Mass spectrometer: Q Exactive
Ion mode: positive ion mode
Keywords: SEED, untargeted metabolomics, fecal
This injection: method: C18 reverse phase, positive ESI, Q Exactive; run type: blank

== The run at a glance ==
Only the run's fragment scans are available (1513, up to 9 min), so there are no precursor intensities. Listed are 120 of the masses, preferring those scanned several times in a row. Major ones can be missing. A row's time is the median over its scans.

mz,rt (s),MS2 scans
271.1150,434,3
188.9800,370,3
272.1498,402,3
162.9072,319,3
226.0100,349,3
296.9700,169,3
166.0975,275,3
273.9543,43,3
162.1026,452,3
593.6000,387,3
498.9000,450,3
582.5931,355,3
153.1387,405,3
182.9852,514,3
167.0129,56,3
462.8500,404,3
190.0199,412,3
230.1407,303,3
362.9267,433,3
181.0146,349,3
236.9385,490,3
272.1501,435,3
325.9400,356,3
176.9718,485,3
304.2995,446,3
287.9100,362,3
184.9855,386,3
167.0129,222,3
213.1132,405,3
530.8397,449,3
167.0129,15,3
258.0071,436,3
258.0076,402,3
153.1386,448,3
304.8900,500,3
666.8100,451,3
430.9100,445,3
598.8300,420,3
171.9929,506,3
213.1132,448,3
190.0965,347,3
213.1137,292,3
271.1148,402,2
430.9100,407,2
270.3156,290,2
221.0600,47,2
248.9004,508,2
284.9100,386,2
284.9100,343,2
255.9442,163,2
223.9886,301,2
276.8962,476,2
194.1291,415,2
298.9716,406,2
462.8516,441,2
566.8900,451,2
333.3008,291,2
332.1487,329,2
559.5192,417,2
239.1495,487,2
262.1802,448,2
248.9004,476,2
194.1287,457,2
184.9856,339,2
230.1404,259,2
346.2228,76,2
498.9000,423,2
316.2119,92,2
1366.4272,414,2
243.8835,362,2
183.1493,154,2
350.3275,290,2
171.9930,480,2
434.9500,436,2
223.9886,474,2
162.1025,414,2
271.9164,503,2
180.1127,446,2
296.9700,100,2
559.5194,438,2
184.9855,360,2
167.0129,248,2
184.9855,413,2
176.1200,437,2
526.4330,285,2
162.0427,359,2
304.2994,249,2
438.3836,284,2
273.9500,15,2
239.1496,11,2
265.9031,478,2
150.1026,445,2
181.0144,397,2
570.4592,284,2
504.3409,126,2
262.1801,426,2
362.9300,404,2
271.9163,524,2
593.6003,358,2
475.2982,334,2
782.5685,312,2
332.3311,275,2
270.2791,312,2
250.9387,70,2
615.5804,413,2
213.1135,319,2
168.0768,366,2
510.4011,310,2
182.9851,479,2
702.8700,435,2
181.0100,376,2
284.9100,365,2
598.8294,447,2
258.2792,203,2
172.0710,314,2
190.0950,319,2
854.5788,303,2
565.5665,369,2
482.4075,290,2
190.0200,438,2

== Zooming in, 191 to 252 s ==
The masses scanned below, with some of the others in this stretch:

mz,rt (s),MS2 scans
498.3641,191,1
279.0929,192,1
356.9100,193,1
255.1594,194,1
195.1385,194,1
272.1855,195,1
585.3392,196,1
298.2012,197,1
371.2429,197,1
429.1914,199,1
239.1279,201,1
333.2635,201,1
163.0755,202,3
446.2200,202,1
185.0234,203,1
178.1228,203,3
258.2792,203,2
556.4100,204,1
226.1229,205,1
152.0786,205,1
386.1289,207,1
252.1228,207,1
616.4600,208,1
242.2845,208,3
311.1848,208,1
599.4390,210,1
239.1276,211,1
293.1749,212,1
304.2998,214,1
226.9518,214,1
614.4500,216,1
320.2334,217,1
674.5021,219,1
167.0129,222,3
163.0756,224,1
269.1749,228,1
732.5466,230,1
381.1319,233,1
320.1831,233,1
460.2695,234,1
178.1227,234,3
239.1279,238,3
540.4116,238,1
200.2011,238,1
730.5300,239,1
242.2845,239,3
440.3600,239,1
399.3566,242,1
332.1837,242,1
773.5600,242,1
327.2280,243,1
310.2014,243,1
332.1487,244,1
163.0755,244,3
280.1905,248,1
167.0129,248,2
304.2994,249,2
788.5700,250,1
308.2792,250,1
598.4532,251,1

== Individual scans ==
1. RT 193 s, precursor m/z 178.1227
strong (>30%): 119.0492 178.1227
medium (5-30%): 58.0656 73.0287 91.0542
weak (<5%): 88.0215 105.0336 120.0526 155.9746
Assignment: The ion is C11H16NO+. (p = 1.00).
Peak assignments: 58.0656 C3H8N+; 91.0542 C7H7+ (loss of C4H9NO); 105.0336 C7H5O+ (loss of C4H11N); 119.0492 C8H7O+ (loss of C3H9N); 178.1227 precursor
Structure candidates for C11H16NO [M]+, most likely first: (3-formylphenyl)methyl-trimethylazanium, C[N+](C)(C)Cc1cccc(C=O)c1 (0.34); (2-formylphenyl)methyl-trimethylazanium, C[N+](C)(C)Cc1ccccc1C=O (0.27); trimethyl(phenacyl)azanium, C[N+](C)(C)CC(=O)c1ccccc1 (0.16); (4-formylphenyl)methyl-trimethylazanium, C[N+](C)(C)Cc1ccc(C=O)cc1 (0.04); other (0.19)

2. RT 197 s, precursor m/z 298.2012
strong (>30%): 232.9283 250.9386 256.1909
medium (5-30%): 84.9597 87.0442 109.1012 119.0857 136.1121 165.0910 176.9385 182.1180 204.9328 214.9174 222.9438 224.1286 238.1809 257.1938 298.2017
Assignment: Tentative composition C16H28NO4+. Much of the strong signal is not assigned to this ion.

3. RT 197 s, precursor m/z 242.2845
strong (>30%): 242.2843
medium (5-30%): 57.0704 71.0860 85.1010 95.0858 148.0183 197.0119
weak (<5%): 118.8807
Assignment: The ion is C16H36N+. (p = 1.00). Class: Organonitrogen compounds.
Peak assignments: 57.0704 C4H9+; 71.0860 C5H11+; 85.1010 C6H13+; 242.2843 precursor

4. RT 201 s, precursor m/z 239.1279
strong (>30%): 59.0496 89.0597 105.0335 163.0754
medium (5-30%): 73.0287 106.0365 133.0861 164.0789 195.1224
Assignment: Ion C13H19O4+, likely [M+H]+ of C13H18O4; structure open. (p = 0.96).
Peak assignments: 59.0496 C3H7O+; 73.0287 C3H5O2+; 89.0597 C4H9O2+; 105.0335 C7H5O+; 133.0861 C6H13O3+; 163.0754 C10H11O2+ (loss of C3H8O2)
Structure candidates for C13H18O4 [M+H]+, most likely first: 2-[2-(2-methoxyethoxy)ethoxy]-1-phenylethanone, COCCOCCOCC(=O)c1ccccc1 (0.14); 1-(2-hydroxypropoxy)propan-2-yl benzoate, CC(O)COCC(C)OC(=O)c1ccccc1 (0.09); other (0.77)

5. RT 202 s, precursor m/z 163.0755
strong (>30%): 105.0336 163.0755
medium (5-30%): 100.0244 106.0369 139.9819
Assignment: The ion is C10H11O2+. Possibly formed in the source. (p = 0.94).
Peak assignments: 105.0336 C7H5O+ (loss of C3H6O); 163.0755 precursor

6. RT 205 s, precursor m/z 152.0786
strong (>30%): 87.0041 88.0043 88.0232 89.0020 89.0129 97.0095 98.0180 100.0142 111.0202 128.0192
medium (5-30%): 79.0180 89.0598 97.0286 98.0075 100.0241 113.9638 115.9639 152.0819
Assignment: Unknown.

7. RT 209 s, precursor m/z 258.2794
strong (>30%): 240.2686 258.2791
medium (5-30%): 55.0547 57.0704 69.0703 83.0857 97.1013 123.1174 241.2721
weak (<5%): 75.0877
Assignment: Ion C16H36NO+, likely [M+H]+ of C16H35NO; structure open. (p = 0.99).
Peak assignments: 55.0547 C4H7+; 57.0704 C4H9+; 69.0703 C5H9+; 83.0857 C6H11+; 97.1013 C7H13+; 123.1174 C9H15+; 240.2686 C16H34N+ (loss of H2O); 258.2791 precursor
Structure candidates for C16H35NO [M+H]+, most likely first: 1-aminohexadecan-2-ol, CCCCCCCCCCCCCCC(O)CN (0.22); CCCCCCCCCCCCC(O)CCCN (in silico) (0.03); other (0.75)

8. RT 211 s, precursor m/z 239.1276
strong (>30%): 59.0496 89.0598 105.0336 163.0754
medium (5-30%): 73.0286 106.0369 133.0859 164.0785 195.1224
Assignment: Ion C13H19O4+, likely [M+H]+ of C13H18O4; structure open. (p = 0.96).
Peak assignments: 59.0496 C3H7O+; 73.0286 C3H5O2+; 89.0598 C4H9O2+; 105.0336 C7H5O+; 133.0859 C6H13O3+; 163.0754 C10H11O2+ (loss of C3H8O2)
Structure candidates for C13H18O4 [M+H]+, most likely first: 2-[2-(2-methoxyethoxy)ethoxy]-1-phenylethanone, COCCOCCOCC(=O)c1ccccc1 (0.14); 1-(2-hydroxypropoxy)propan-2-yl benzoate, CC(O)COCC(C)OC(=O)c1ccccc1 (0.09); other (0.77)

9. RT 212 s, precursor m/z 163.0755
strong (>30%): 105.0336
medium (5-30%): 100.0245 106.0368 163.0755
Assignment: The ion is C10H11O2+. Possibly formed in the source. (p = 0.94).
Peak assignments: 105.0336 C7H5O+ (loss of C3H6O); 163.0755 precursor

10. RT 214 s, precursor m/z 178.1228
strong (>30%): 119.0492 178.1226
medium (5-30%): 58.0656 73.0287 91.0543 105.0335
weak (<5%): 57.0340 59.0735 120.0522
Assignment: The ion is C11H16NO+. (p = 1.00).
Peak assignments: 57.0340 C3H5O+; 58.0656 C3H8N+; 91.0543 C7H7+ (loss of C4H9NO); 105.0335 C7H5O+ (loss of C4H11N); 119.0492 C8H7O+ (loss of C3H9N); 178.1226 precursor
Structure candidates for C11H16NO [M]+, most likely first: (3-formylphenyl)methyl-trimethylazanium, C[N+](C)(C)Cc1cccc(C=O)c1 (0.34); (2-formylphenyl)methyl-trimethylazanium, C[N+](C)(C)Cc1ccccc1C=O (0.27); trimethyl(phenacyl)azanium, C[N+](C)(C)CC(=O)c1ccccc1 (0.16); (4-formylphenyl)methyl-trimethylazanium, C[N+](C)(C)Cc1ccc(C=O)cc1 (0.04); other (0.19)

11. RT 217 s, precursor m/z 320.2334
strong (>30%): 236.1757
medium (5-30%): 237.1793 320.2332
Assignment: Ranked ion formulas (unconfirmed): C18H30N3O2+, score 0.41.

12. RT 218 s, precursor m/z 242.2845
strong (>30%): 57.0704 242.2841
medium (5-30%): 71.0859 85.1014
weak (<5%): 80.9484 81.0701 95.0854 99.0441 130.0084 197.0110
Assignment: The ion is C16H36N+. (p = 1.00). Class: Organonitrogen compounds.
Peak assignments: 57.0704 C4H9+; 71.0859 C5H11+; 85.1014 C6H13+; 242.2841 precursor

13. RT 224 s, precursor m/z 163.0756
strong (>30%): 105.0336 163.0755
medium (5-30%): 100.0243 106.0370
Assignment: The ion is C10H11O2+. Possibly formed in the source. (p = 1.00).
Peak assignments: 105.0336 C7H5O+ (loss of C3H6O); 163.0755 precursor

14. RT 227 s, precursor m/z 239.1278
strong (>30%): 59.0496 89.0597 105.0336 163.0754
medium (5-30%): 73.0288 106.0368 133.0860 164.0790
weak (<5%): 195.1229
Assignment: Ion C13H19O4+, likely [M+H]+ of C13H18O4; structure open. (p = 0.96).
Peak assignments: 59.0496 C3H7O+; 73.0288 C3H5O2+; 89.0597 C4H9O2+; 105.0336 C7H5O+; 133.0860 C6H13O3+; 163.0754 C10H11O2+ (loss of C3H8O2)
Structure candidates for C13H18O4 [M+H]+, most likely first: 2-[2-(2-methoxyethoxy)ethoxy]-1-phenylethanone, COCCOCCOCC(=O)c1ccccc1 (0.14); 1-(2-hydroxypropoxy)propan-2-yl benzoate, CC(O)COCC(C)OC(=O)c1ccccc1 (0.09); other (0.77)

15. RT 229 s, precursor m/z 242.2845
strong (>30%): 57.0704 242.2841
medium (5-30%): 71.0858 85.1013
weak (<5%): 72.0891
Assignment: The ion is C16H36N+. (p = 1.00). Class: Organonitrogen compounds.
Peak assignments: 57.0704 C4H9+; 71.0858 C5H11+; 85.1013 C6H13+; 242.2841 precursor

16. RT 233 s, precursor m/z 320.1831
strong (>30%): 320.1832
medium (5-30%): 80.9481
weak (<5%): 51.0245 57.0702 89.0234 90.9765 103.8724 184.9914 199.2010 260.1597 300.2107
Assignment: Tentative composition C16H27NNaO4+. This scan alone may not settle the call.

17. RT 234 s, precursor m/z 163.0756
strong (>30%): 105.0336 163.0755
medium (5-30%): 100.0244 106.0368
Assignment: The ion is C10H11O2+. Possibly formed in the source. (p = 1.00).
Peak assignments: 105.0336 C7H5O+ (loss of C3H6O); 163.0755 precursor

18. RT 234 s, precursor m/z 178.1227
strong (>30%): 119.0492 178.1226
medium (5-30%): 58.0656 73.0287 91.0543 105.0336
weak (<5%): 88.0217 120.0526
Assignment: The ion is C11H16NO+. (p = 1.00).
Peak assignments: 58.0656 C3H8N+; 91.0543 C7H7+ (loss of C4H9NO); 105.0336 C7H5O+ (loss of C4H11N); 119.0492 C8H7O+ (loss of C3H9N); 178.1226 precursor
Structure candidates for C11H16NO [M]+, most likely first: (3-formylphenyl)methyl-trimethylazanium, C[N+](C)(C)Cc1cccc(C=O)c1 (0.34); (2-formylphenyl)methyl-trimethylazanium, C[N+](C)(C)Cc1ccccc1C=O (0.27); trimethyl(phenacyl)azanium, C[N+](C)(C)CC(=O)c1ccccc1 (0.16); (4-formylphenyl)methyl-trimethylazanium, C[N+](C)(C)Cc1ccc(C=O)cc1 (0.04); other (0.19)

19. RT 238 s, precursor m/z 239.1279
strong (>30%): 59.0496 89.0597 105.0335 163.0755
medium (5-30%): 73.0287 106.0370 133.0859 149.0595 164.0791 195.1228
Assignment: Ion C13H19O4+, likely [M+H]+ of C13H18O4; structure open. (p = 0.96).
Peak assignments: 59.0496 C3H7O+; 73.0287 C3H5O2+; 89.0597 C4H9O2+; 105.0335 C7H5O+; 133.0859 C6H13O3+; 149.0595 C9H9O2+ (loss of C4H10O2); 163.0755 C10H11O2+ (loss of C3H8O2)
Structure candidates for C13H18O4 [M+H]+, most likely first: 2-[2-(2-methoxyethoxy)ethoxy]-1-phenylethanone, COCCOCCOCC(=O)c1ccccc1 (0.14); 1-(2-hydroxypropoxy)propan-2-yl benzoate, CC(O)COCC(C)OC(=O)c1ccccc1 (0.09); other (0.77)

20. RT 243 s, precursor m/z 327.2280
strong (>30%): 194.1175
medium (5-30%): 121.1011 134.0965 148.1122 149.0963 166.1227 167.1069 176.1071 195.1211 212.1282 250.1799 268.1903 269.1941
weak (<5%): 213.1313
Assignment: Ion C17H31N2O4+, likely [M+NH4]+ of C17H27NO4; structure open. (p = 0.99).
Peak assignments: 121.1011 C9H13+; 134.0965 C9H12N+; 148.1122 C10H14N+; 149.0963 C10H13O+; 166.1227 C10H16NO+; 167.1069 C10H15O2+; 176.1071 C11H14NO+; 194.1175 C11H16NO2+; 212.1282 C11H18NO3+; 250.1799 C15H24NO2+ (loss of C2H7NO2); 268.1903 C15H26NO3+ (loss of C2H5NO)

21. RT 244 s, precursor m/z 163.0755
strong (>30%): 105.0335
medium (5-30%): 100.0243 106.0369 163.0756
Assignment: The ion is C10H11O2+. Possibly formed in the source. (p = 1.00).
Peak assignments: 105.0335 C7H5O+ (loss of C3H6O); 163.0756 precursor

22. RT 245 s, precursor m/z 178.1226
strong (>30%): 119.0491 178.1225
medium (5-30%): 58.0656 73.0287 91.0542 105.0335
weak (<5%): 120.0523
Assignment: The ion is C11H16NO+. (p = 1.00).
Peak assignments: 58.0656 C3H8N+; 91.0542 C7H7+ (loss of C4H9NO); 105.0335 C7H5O+ (loss of C4H11N); 119.0491 C8H7O+ (loss of C3H9N); 178.1225 precursor
Structure candidates for C11H16NO [M]+, most likely first: (3-formylphenyl)methyl-trimethylazanium, C[N+](C)(C)Cc1cccc(C=O)c1 (0.34); (2-formylphenyl)methyl-trimethylazanium, C[N+](C)(C)Cc1ccccc1C=O (0.27); trimethyl(phenacyl)azanium, C[N+](C)(C)CC(=O)c1ccccc1 (0.16); (4-formylphenyl)methyl-trimethylazanium, C[N+](C)(C)Cc1ccc(C=O)cc1 (0.04); other (0.19)

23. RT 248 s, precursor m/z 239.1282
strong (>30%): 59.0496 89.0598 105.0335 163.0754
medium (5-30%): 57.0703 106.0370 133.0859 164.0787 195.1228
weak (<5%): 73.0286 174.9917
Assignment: Ion C13H19O4+, likely [M+H]+ of C13H18O4; structure open. (p = 0.96).
Peak assignments: 57.0703 C4H9+; 59.0496 C3H7O+; 73.0286 C3H5O2+; 89.0598 C4H9O2+; 105.0335 C7H5O+; 133.0859 C6H13O3+; 163.0754 C10H11O2+ (loss of C3H8O2)
Structure candidates for C13H18O4 [M+H]+, most likely first: 2-[2-(2-methoxyethoxy)ethoxy]-1-phenylethanone, COCCOCCOCC(=O)c1ccccc1 (0.14); 1-(2-hydroxypropoxy)propan-2-yl benzoate, CC(O)COCC(C)OC(=O)c1ccccc1 (0.09); other (0.77)

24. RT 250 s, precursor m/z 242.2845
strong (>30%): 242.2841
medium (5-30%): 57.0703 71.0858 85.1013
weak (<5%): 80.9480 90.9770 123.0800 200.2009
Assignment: The ion is C16H36N+. (p = 1.00). Class: Organonitrogen compounds.
Peak assignments: 57.0703 C4H9+; 71.0858 C5H11+; 85.1013 C6H13+; 242.2841 precursor

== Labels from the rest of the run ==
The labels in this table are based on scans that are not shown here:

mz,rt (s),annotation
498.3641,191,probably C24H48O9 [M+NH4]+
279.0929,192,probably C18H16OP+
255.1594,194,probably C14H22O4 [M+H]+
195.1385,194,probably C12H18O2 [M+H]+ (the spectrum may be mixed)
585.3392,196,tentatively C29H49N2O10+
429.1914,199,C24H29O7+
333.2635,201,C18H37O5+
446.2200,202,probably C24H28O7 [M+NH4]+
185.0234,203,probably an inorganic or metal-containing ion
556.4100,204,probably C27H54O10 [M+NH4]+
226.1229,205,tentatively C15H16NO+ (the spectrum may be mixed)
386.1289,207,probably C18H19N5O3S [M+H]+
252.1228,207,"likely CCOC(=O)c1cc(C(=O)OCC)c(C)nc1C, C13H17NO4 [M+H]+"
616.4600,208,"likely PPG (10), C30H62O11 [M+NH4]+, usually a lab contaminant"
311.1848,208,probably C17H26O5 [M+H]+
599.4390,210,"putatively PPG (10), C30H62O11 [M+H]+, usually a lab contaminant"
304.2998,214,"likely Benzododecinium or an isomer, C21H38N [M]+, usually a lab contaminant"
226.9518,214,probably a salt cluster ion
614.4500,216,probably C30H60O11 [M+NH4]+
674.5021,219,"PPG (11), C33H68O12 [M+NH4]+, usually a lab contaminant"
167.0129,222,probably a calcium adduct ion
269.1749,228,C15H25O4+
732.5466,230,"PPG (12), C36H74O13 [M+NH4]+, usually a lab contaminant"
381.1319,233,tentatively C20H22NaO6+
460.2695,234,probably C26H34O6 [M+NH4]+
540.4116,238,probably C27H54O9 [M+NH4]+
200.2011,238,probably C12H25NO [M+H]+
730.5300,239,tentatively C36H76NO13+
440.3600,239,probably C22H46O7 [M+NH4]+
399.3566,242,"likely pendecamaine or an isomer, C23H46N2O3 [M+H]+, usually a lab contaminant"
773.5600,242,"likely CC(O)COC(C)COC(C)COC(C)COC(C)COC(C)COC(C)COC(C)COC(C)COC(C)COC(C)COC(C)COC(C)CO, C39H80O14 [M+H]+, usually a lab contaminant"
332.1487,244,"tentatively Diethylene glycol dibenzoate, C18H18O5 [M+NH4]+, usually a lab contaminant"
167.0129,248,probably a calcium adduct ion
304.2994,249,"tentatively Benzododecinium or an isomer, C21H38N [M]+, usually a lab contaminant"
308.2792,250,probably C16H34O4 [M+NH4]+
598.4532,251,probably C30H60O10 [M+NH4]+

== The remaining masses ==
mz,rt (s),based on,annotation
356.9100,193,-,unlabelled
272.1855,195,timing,probably [M+NH4]+ of the molecule that gives 255.1594 (C14H22O4)
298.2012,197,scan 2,tentatively C16H28NO4+ (the spectrum may be mixed)
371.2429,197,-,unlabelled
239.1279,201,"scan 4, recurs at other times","probably C13H18O4 [M+H]+ (perhaps background, or a peak's tail)"
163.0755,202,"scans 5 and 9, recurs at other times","C10H11O2+ (perhaps background, or a peak's tail)"
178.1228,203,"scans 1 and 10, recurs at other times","C11H16NO+ (perhaps background, or a peak's tail)"
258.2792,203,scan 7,probably C16H35NO [M+H]+
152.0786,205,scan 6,unlabelled
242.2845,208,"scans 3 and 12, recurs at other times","C16H36N+ (perhaps background, or a peak's tail)"
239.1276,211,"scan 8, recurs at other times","probably C13H18O4 [M+H]+ (perhaps background, or a peak's tail)"
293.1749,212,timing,probably [M+H-H2O]+ of the molecule that gives 311.1848 (C17H26O5)
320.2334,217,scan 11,unlabelled
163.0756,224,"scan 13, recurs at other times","C10H11O2+ (perhaps background, or a peak's tail)"
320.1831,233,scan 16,tentatively C16H27NNaO4+
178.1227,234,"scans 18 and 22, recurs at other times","C11H16NO+ (perhaps background, or a peak's tail)"
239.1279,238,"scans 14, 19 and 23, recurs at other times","probably C13H18O4 [M+H]+ (perhaps background, or a peak's tail)"
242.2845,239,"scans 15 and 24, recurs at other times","C16H36N+ (perhaps background, or a peak's tail)"
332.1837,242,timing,probably [M+Na]+ of the molecule that gives 327.2280 (C17H27NO4)
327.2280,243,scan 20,probably C17H27NO4 [M+NH4]+
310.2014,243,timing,probably [M+H]+ of the molecule that gives 327.2280 (C17H27NO4)
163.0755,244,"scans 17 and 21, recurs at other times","C10H11O2+ (perhaps background, or a peak's tail)"
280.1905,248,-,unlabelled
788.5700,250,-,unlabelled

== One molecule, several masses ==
- At 194 s, 2 masses probably come from one molecule, C14H22O4: 255.1594 [M+H]+ and 272.1855 [M+NH4]+.
- At 208 s, 2 masses probably come from one molecule, C17H26O5: 311.1848 [M+H]+ and 293.1749 [M+H-H2O]+.
- At 243 s, 3 masses probably come from one molecule, C17H27NO4: 327.2280 [M+NH4]+, 310.2014 [M+H]+ and 332.1837 [M+Na]+.